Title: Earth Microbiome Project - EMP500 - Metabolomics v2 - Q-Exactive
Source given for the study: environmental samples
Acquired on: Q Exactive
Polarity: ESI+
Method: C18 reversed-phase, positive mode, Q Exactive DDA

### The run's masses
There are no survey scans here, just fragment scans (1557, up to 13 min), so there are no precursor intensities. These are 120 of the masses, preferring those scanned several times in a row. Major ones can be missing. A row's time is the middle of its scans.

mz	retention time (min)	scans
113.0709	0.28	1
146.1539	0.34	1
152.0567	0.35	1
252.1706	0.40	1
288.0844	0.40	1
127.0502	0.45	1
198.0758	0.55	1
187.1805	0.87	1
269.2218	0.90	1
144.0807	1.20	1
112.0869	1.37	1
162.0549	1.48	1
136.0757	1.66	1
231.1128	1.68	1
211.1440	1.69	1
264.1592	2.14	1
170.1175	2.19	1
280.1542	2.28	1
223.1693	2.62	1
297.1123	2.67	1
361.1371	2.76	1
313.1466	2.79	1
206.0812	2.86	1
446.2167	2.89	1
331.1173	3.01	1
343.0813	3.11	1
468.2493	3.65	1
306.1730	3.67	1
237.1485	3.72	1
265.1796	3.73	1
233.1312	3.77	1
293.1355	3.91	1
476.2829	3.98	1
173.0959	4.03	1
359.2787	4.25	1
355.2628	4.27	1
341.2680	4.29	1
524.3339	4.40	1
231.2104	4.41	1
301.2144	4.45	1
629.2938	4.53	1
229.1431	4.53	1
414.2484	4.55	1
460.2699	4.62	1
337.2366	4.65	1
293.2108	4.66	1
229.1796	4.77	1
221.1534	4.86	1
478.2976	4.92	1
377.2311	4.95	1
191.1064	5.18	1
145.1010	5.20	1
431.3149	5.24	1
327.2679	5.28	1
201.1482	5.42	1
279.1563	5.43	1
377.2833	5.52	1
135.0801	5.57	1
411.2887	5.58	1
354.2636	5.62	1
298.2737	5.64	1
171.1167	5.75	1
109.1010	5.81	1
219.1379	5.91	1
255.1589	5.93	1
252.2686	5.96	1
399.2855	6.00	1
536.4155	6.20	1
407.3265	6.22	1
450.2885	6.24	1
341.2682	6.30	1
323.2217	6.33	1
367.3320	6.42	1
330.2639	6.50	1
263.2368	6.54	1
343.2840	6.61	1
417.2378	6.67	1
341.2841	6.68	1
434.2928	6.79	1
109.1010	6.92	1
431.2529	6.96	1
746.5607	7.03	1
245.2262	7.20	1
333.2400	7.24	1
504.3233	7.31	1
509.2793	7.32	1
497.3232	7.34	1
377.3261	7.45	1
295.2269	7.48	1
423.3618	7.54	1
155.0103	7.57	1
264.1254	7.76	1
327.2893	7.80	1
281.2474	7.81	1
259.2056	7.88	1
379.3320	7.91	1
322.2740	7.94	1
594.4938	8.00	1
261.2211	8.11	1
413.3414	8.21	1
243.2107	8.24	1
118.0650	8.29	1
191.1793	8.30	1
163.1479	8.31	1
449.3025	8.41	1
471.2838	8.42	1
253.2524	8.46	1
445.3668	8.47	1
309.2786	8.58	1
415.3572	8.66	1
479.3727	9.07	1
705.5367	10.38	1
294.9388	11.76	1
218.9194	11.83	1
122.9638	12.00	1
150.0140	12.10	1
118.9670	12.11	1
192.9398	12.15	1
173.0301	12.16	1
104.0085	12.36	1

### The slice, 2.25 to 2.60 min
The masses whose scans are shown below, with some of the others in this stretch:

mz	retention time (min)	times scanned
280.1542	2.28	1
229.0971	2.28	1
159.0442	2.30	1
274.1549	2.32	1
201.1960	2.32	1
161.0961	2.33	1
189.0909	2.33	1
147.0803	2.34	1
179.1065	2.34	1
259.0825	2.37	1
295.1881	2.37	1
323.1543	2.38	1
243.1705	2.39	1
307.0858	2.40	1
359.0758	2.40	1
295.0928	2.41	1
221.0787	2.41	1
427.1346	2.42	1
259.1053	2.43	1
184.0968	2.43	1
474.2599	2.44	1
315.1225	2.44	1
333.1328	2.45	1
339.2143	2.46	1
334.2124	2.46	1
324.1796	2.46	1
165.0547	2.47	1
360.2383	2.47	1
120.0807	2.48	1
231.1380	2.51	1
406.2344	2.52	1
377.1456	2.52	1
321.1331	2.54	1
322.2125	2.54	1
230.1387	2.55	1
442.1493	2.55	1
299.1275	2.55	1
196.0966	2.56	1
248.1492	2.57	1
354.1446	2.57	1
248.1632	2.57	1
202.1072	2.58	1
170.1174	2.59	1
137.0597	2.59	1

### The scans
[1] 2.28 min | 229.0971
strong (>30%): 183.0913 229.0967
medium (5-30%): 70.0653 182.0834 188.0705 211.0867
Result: Likely formula C13H12N2O2 ([M+H]+, ion C13H13N2O2+).
Structure candidates for C13H12N2O2 [M+H]+, most likely first:
  0.20 1,4,5,10-tetrahydrophenazine-1-carboxylic acid, O=C(O)C1C=CCC2=C1Nc1ccccc1N2
  0.04 2-(4,9-dihydro-3H-pyrido[3,4-b]indol-1-yl)acetic acid, O=C(O)CC1=NCCc2c1[nH]c1ccccc21
  0.03 CC1=NC(C(=O)O)Cc2c1[nH]c1ccccc21
  0.73 not listed
Annotated peaks:
  m/z 229.0967 C13H13N2O2+ precursor
  m/z 211.0867 C13H11N2O+
  m/z 188.0705 C11H10NO2+
  m/z 183.0913 C12H11N2+
  m/z 182.0834 C12H10N2+•
  m/z 70.0653 C4H8N+

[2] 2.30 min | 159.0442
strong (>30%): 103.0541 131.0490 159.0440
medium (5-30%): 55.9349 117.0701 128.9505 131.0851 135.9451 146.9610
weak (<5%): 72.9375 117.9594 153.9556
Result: Ion formula C10H7O2+; adduct and structure open.
Structure candidates for C10H6O2 [M+H]+, most likely first:
  0.21 1,2-Naphthoquinone, O=C1C=Cc2ccccc2C1=O
  0.07 1,4-Naphthoquinone, O=C1C=CC(=O)c2ccccc21
  0.05 3-methylideneindene-1,2-dione, C=C1C(=O)C(=O)c2ccccc21
  0.67 not listed
Annotated peaks:
  m/z 159.0440 C10H7O2+ precursor
  m/z 131.0490 C9H7O+
  m/z 103.0541 C8H7+

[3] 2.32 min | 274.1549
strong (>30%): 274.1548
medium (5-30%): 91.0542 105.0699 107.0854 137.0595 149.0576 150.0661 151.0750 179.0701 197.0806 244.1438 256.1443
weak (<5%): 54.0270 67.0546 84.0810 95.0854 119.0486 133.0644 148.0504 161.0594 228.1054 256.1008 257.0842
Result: Likely formula C15H19N3O2 ([M+H]+, ion C15H20N3O2+).
Structure candidates for C15H19N3O2 [M+H]+, most likely first:
  0.12 O=c1[nH]c2ccc(NC3CCOC34CCCC4)cc2[nH]1 (in silico)
  0.03 CC1(C)C(Nc2ccc3[nH]c(=O)[nH]c3c2)C2CCOC21
  0.85 not listed
Annotated peaks:
  m/z 274.1548 C15H20N3O2+ precursor
  m/z 256.1443 C15H18N3O+
  m/z 244.1438 C14H18N3O+
  m/z 161.0594 C10H9O2+
  m/z 151.0750 C9H11O2+
  m/z 150.0661 C7H8N3O+
  m/z 149.0576 C7H7N3O+•
  m/z 148.0504 C7H6N3O+
  m/z 137.0595 C8H9O2+
  m/z 133.0644 C9H9O+
  m/z 119.0486 C8H7O+
  m/z 107.0854 C8H11+
  m/z 105.0699 C8H9+
  m/z 95.0854 C7H11+
  m/z 91.0542 C7H7+
  m/z 84.0810 C5H10N+
  m/z 67.0546 C5H7+

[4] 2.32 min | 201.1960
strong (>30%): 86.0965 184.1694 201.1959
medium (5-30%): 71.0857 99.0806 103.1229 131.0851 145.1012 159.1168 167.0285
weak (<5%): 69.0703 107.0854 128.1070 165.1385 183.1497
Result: Level 3: C11H24N2O | [M+H]+ | CCCCCC(=O)NCCCCCN or isomer.
Annotated peaks:
  m/z 201.1959 C11H25N2O+ precursor
  m/z 184.1694 C11H22NO+
  m/z 128.1070 C7H14NO+
  m/z 103.1229 C5H15N2+
  m/z 99.0806 C6H11O+
  m/z 86.0965 C5H12N+
  m/z 71.0857 C5H11+
  m/z 69.0703 C5H9+

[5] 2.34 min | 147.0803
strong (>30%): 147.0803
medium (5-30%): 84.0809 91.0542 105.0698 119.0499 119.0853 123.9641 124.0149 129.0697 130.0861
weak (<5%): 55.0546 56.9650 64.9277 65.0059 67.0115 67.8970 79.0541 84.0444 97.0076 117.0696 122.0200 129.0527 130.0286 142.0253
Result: Losses from the precursor: H2O to 129.0697, CO to 119.0853, C2H4 to 119.0499, C2H2O to 105.0698. Small ions: 129.0697 C10H9+, 119.0853 C9H11+, 117.0696 C9H9+, 105.0698 C8H9+, 91.0542 C7H7+, 84.0809 C5H10N+, 79.0541 C6H7+, 55.0546 C4H7+. Commonly read as 91.0542 (benzyl or tropylium), 84.0809 (lysine or pipecolate immonium), though other structures fit. No formula scored well. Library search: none.

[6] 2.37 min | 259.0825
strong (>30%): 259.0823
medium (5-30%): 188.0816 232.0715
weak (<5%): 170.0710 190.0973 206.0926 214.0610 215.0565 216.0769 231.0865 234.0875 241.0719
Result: Likely formula C12H10N4O3 ([M+H]+, ion C12H11N4O3+). Likely class: Pteridines and derivatives.
Structure candidates for C12H10N4O3 [M+H]+, most likely first:
  0.10 8-methoxy-7-methyl-1H-benzo[g]pteridine-2,4-dione, COc1cc2nc3[nH]c(=O)[nH]c(=O)c3nc2cc1C
  0.07 11-hydroxylumichrome, Cc1cc2nc3[nH]c(=O)[nH]c(=O)c3nc2cc1CO
  0.83 not listed
Annotated peaks:
  m/z 259.0823 C12H11N4O3+ precursor
  m/z 241.0719 C12H9N4O2+
  m/z 232.0715 C11H10N3O3+
  m/z 231.0865 C11H11N4O2+
  m/z 216.0769 C11H10N3O2+
  m/z 214.0610 C11H8N3O2+
  m/z 188.0816 C10H10N3O+
  m/z 170.0710 C10H8N3+

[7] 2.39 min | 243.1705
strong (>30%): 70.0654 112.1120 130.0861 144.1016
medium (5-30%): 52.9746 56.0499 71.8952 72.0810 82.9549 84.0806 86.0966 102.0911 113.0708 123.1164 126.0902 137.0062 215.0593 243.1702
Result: Likely formula C12H22N2O3 ([M+H]+, ion C12H23N2O3+).
Annotated peaks:
  m/z 243.1702 C12H23N2O3+ precursor
  m/z 144.1016 C7H14NO2+
  m/z 130.0861 C6H12NO2+
  m/z 123.1164 C9H15+
  m/z 113.0708 C5H9N2O+
  m/z 112.1120 C7H14N+
  m/z 102.0911 C5H12NO+
  m/z 86.0966 C5H12N+
  m/z 84.0806 C5H10N+
  m/z 72.0810 C4H10N+
  m/z 70.0654 C4H8N+
  m/z 56.0499 C3H6N+

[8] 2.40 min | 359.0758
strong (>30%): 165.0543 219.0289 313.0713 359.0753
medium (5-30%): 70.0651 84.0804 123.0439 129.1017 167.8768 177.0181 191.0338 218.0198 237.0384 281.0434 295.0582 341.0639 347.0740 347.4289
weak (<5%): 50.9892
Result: Likely formula C18H14O8 ([M+H]+, ion C18H15O8+).
Structure candidates for C18H14O8 [M+H]+, most likely first:
  0.22 O=c1oc2cc(O)c3c(c2cc1O)OC(c1ccc(O)c(O)c1)C(O)C3
  0.78 not listed
Annotated peaks:
  m/z 359.0753 C18H15O8+ precursor
  m/z 313.0713 C17H13O6+
  m/z 281.0434 C16H9O5+
  m/z 237.0384 C11H9O6+
  m/z 219.0289 C11H7O5+
  m/z 191.0338 C10H7O4+
  m/z 177.0181 C9H5O4+
  m/z 165.0543 C9H9O3+
  m/z 123.0439 C7H7O2+

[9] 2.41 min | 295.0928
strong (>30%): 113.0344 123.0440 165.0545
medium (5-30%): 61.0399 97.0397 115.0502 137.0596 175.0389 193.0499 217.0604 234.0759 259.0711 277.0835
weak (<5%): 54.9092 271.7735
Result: Losses from the precursor: 2 H2O to 259.0711. Ranked ion formulas (unconfirmed): C13H15N2O6+ 0.89. The first would be C13H14N2O6 as [M+H]+. Assuming C13H15N2O6+: fragment formulas: 259.0711 C13H11N2O4+, 234.0759 C12H12NO4+, 217.0604 C11H9N2O3+, 193.0499 C10H9O4+, 175.0389 C10H7O3+, 165.0545 C9H9O3+, 137.0596 C8H9O2+, 123.0440 C7H7O2+, 115.0502 C4H7N2O2+, 113.0344 C4H5N2O2+, 97.0397 C4H5N2O+. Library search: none.

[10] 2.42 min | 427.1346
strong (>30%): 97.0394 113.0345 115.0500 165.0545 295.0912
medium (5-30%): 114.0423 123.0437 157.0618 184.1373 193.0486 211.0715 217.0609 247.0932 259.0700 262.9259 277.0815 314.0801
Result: Small ions: 123.0437 C7H7O2+, 115.0500 C4H7N2O2+, 113.0345 C4H5N2O2+, 97.0394 C4H5N2O+. No formula scored well. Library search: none.

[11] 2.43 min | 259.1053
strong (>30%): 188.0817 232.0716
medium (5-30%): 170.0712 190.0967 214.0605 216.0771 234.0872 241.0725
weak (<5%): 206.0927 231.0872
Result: Ion formula C12H16N2NaO3+; adduct and structure open. Another ion of the same compound would help confirm this.

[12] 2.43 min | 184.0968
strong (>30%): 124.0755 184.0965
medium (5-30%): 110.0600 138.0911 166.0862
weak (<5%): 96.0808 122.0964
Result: Likely formula C9H13NO3 ([M+H]+, ion C9H14NO3+).
Structure candidates for C9H13NO3 [M+H]+, most likely first:
  0.07 CC1(C)OC(=O)C2C(=O)NCCC21
  0.04 O=C(O)CC12CCCN1C(=O)CC2 (in silico)
  0.89 not listed
Annotated peaks:
  m/z 184.0965 C9H14NO3+ precursor
  m/z 166.0862 C9H12NO2+
  m/z 138.0911 C8H12NO+
  m/z 124.0755 C7H10NO+
  m/z 122.0964 C8H12N+
  m/z 110.0600 C6H8NO+

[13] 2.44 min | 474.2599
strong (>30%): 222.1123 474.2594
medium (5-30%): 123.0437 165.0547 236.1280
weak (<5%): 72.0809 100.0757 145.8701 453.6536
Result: [M+H]+ of C25H35N3O6, probably Di-dihydrocaffeoyl spermidine, O=C(CCc1ccc(O)c(O)c1)NCCCCNCCCNC(=O)CCc1ccc(O)c(O)c1. Likely class: Phenols.
Structure candidates for C25H35N3O6 [M+H]+, most likely first:
  0.81 Di-dihydrocaffeoyl spermidine, O=C(CCc1ccc(O)c(O)c1)NCCCCNCCCNC(=O)CCc1ccc(O)c(O)c1
  0.06 NCCCCN(CCCNC(=O)CCc1ccc(O)c(O)c1)C(=O)CCc1ccc(O)c(O)c1
  0.03 NCCCNCCCCN(C(=O)CCc1ccc(O)c(O)c1)C(=O)CCc1ccc(O)c(O)c1
  0.03 NCCCN(CCCCNC(=O)CCc1ccc(O)c(O)c1)C(=O)CCc1ccc(O)c(O)c1
  0.07 not listed
Annotated peaks:
  m/z 474.2594 C25H36N3O6+ precursor
  m/z 236.1280 C13H18NO3+
  m/z 222.1123 C12H16NO3+
  m/z 165.0547 C9H9O3+
  m/z 123.0437 C7H7O2+
  m/z 100.0757 C5H10NO+
  m/z 72.0809 C4H10N+

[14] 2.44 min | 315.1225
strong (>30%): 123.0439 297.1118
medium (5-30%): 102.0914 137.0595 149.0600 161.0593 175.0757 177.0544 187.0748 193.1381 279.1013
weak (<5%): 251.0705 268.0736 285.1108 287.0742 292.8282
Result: Likely formula C18H18O5 ([M+H]+, ion C18H19O5+).
Annotated peaks:
  m/z 297.1118 C18H17O4+
  m/z 279.1013 C18H15O3+
  m/z 251.0705 C16H11O3+
  m/z 187.0748 C12H11O2+
  m/z 177.0544 C10H9O3+
  m/z 175.0757 C11H11O2+
  m/z 161.0593 C10H9O2+
  m/z 149.0600 C9H9O2+
  m/z 137.0595 C8H9O2+
  m/z 123.0439 C7H7O2+

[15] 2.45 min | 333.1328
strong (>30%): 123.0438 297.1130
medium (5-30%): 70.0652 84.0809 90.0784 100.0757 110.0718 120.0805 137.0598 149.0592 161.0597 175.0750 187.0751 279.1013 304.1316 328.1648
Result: Losses from the precursor: C6H10O4 to 187.0751. Small ions: 137.0598 C8H9O2+, 123.0438 C7H7O2+, 120.0805 C8H10N+, 100.0757 C5H10NO+, 84.0809 C5H10N+, 70.0652 C4H8N+. Ranked ion formulas (unconfirmed): C10H27N2O6P2+ 0.08. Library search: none.

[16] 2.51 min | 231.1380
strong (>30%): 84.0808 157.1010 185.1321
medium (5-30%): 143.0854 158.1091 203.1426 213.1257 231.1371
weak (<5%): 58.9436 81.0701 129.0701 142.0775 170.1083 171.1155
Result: Losses from the precursor: CH2O2 to 185.1321. Small ions: 157.1010 C12H13+, 143.0854 C11H11+, 84.0808 C5H10N+. Commonly read as 84.0808 (lysine or pipecolate immonium), though other structures fit. No formula scored well. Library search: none.

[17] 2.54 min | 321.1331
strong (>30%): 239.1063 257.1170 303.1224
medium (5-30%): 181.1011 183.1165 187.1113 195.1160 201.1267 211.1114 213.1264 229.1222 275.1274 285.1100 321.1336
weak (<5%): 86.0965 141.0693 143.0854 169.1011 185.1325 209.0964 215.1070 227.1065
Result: Likely formula C17H20O6 ([M+H]+, ion C17H21O6+).
Structure candidates for C17H20O6 [M+H]+, most likely first:
  0.07 CC12C(=O)OC3CC4=C(O)C(=O)CCC4C4(CCC1(O)OC4)C32
  0.04 CCC1OC(=O)C2=C1CC1OC(=O)C3(C)C(O)C4OC4C2(C)C13
  0.89 not listed
Annotated peaks:
  m/z 321.1336 C17H21O6+ precursor
  m/z 303.1224 C17H19O5+
  m/z 275.1274 C16H19O4+
  m/z 257.1170 C16H17O3+
  m/z 239.1063 C16H15O2+
  m/z 229.1222 C15H17O2+
  m/z 213.1264 C15H17O+
  m/z 211.1114 C15H15O+
  m/z 201.1267 C14H17O+
  m/z 195.1160 C15H15+
  m/z 187.1113 C13H15O+
  m/z 185.1325 C14H17+
  m/z 183.1165 C14H15+
  m/z 181.1011 C14H13+
  m/z 143.0854 C11H11+

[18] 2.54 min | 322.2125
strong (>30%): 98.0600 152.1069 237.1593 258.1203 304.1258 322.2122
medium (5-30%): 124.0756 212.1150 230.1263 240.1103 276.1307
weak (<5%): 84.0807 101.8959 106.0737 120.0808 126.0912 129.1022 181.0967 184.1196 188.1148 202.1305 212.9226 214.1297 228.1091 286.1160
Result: Tentative composition C17H28N3O3+. A better scan would help confirm this.
Annotated peaks:
  m/z 322.2122 C17H28N3O3+ precursor
  m/z 237.1593 C13H21N2O2+
  m/z 212.1150 C10H16N2O3+•
  m/z 181.0967 C9H13N2O2+
  m/z 152.1069 C9H14NO+
  m/z 129.1022 C6H13N2O+
  m/z 126.0912 C7H12NO+
  m/z 124.0756 C7H10NO+
  m/z 120.0808 C8H10N+
  m/z 98.0600 C5H8NO+
  m/z 84.0807 C5H10N+

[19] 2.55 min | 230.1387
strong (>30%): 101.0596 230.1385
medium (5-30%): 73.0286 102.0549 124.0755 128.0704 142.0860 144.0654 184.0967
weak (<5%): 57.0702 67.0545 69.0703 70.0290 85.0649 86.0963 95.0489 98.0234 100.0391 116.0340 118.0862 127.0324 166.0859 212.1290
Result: Tentatively CCOC(=O)CCNC(=O)C(O)C(C)(C)CO (C11H21NO5, [M+H-H2O]+).
Structure candidates, most likely first:
  0.62 CCOC(=O)CCNC(=O)C(O)C(C)(C)CO as [M+H-H2O]+
  0.03 2,4-dihydroxy-3,3-dimethyl-N-(3-oxopent-4-enyl)butanamide, C=CC(=O)CCNC(=O)C(O)C(C)(C)CO as [M+H]+
  0.35 not listed
Annotated peaks:
  m/z 230.1385 C11H20NO4+ precursor
  m/z 184.0967 C9H14NO3+
  m/z 166.0859 C9H12NO2+
  m/z 144.0654 C6H10NO3+
  m/z 142.0860 C7H12NO2+
  m/z 128.0704 C6H10NO2+
  m/z 124.0755 C7H10NO+
  m/z 118.0862 C5H12NO2+
  m/z 116.0340 C4H6NO3+
  m/z 102.0549 C4H8NO2+
  m/z 101.0596 C5H9O2+
  m/z 98.0234 C4H4NO2+
  m/z 95.0489 C6H7O+
  m/z 85.0649 C5H9O+
  m/z 73.0286 C3H5O2+
  m/z 69.0703 C5H9+
  m/z 67.0545 C5H7+
  m/z 57.0702 C4H9+

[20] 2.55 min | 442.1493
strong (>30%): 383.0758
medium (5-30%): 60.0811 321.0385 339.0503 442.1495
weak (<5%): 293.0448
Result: Losses from the precursor: C3H9N to 383.0758. Ranked ion formulas (unconfirmed): C23H24NO8+ 0.77. Assuming C23H24NO8+: peaks explained: 383.0758 C20H15O8+, 339.0503 C18H11O7+, 60.0811 C3H10N+. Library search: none.

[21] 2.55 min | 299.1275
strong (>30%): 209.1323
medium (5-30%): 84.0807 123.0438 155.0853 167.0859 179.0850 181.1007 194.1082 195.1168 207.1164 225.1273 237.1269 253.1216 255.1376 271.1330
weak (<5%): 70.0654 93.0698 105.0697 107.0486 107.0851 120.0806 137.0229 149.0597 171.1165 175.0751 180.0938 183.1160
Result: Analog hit: Gibberellin A4&A7 | C=C1CC23CC1CCC2C12C=CC(O)C(C)(C(=O)O1)C2C3C(=O)O | [M+H-H2O]+ | delta -14.0157 | -CH2. Ion formula C18H19O4+. Treat the relationship as a lead only.
Annotated peaks:
  m/z 271.1330 C17H19O3+
  m/z 255.1376 C17H19O2+
  m/z 253.1216 C17H17O2+
  m/z 237.1269 C17H17O+
  m/z 225.1273 C16H17O+
  m/z 209.1323 C16H17+
  m/z 207.1164 C16H15+
  m/z 195.1168 C15H15+
  m/z 194.1082 C15H14+•
  m/z 183.1160 C14H15+
  m/z 181.1007 C14H13+
  m/z 179.0850 C14H11+
  m/z 175.0751 C11H11O2+
  m/z 167.0859 C13H11+
  m/z 155.0853 C12H11+
  m/z 105.0697 C8H9+
  m/z 93.0698 C7H9+

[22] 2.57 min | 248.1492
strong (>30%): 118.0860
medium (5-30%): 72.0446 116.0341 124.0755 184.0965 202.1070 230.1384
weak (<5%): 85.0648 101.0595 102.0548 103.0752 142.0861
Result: Comes out with scan 19, and together they fit one molecule, C11H21NO5, as [M+H-H2O]+ there and [M+H]+ here. [M+H]+ of C11H21NO5, probably CCOC(=O)CCNC(=O)C(O)C(C)(C)CO. Likely class: Carboxylic acids and derivatives.
Structure candidates for C11H21NO5 [M+H]+, most likely first:
  0.74 CCOC(=O)CCNC(=O)C(O)C(C)(C)CO
  0.26 not listed
Annotated peaks:
  m/z 230.1384 C11H20NO4+
  m/z 202.1070 C9H16NO4+
  m/z 184.0965 C9H14NO3+
  m/z 124.0755 C7H10NO+
  m/z 118.0860 C5H12NO2+
  m/z 116.0341 C4H6NO3+
  m/z 102.0548 C4H8NO2+
  m/z 85.0648 C5H9O+
  m/z 72.0446 C3H6NO+

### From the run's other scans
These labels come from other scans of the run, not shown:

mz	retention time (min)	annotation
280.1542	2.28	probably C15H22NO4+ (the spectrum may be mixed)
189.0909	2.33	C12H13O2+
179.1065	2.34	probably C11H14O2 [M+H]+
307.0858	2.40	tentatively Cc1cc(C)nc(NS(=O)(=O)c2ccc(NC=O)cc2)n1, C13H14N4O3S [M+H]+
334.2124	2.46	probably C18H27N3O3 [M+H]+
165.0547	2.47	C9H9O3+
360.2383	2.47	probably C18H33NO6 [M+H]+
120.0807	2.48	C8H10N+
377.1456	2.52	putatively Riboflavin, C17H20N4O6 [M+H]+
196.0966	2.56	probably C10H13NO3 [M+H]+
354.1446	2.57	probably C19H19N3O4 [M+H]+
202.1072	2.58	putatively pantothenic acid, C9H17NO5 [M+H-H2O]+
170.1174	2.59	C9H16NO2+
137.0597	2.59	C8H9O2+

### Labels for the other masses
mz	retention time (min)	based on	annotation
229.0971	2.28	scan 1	probably C13H12N2O2 [M+H]+
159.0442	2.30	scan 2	C10H7O2+
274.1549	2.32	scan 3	probably C15H19N3O2 [M+H]+
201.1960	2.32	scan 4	tentatively CCCCCC(=O)NCCCCCN or an isomer, C11H24N2O [M+H]+
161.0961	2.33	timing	probably [M+H-H2O]+ of the molecule that gives 179.1065 (C11H14O2)
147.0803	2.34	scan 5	not assigned
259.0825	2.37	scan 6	probably C12H10N4O3 [M+H]+
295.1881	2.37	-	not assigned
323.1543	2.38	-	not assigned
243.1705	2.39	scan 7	probably C12H22N2O3 [M+H]+
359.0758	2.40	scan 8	probably C18H14O8 [M+H]+
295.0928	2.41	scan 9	not assigned
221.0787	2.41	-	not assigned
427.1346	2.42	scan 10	not assigned
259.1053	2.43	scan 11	probably C12H16N2NaO3+
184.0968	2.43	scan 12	probably C9H13NO3 [M+H]+
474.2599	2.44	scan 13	likely Di-dihydrocaffeoyl spermidine, C25H35N3O6 [M+H]+
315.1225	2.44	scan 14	probably C18H18O5 [M+H]+
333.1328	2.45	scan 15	not assigned
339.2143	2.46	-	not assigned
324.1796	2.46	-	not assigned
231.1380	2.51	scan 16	not assigned
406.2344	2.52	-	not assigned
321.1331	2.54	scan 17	probably C17H20O6 [M+H]+
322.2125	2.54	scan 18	tentatively C17H28N3O3+
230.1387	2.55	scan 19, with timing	probably [M+H-H2O]+ of the molecule that gives 248.1492 (likely CCOC(=O)CCNC(=O)C(O)C(C)(C)CO)
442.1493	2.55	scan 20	not assigned
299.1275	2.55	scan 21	C18H19O4+
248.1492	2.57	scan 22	likely CCOC(=O)CCNC(=O)C(O)C(C)(C)CO, C11H21NO5 [M+H]+
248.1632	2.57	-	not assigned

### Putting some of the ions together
- At 2.34 min, 2 masses probably come from one molecule, C11H14O2: 179.1065 [M+H]+ and 161.0961 [M+H-H2O]+.
- At 2.57 min, 2 masses probably come from one molecule, likely CCOC(=O)CCNC(=O)C(O)C(C)(C)CO (C11H21NO5): 248.1492 [M+H]+ and 230.1387 [M+H-H2O]+.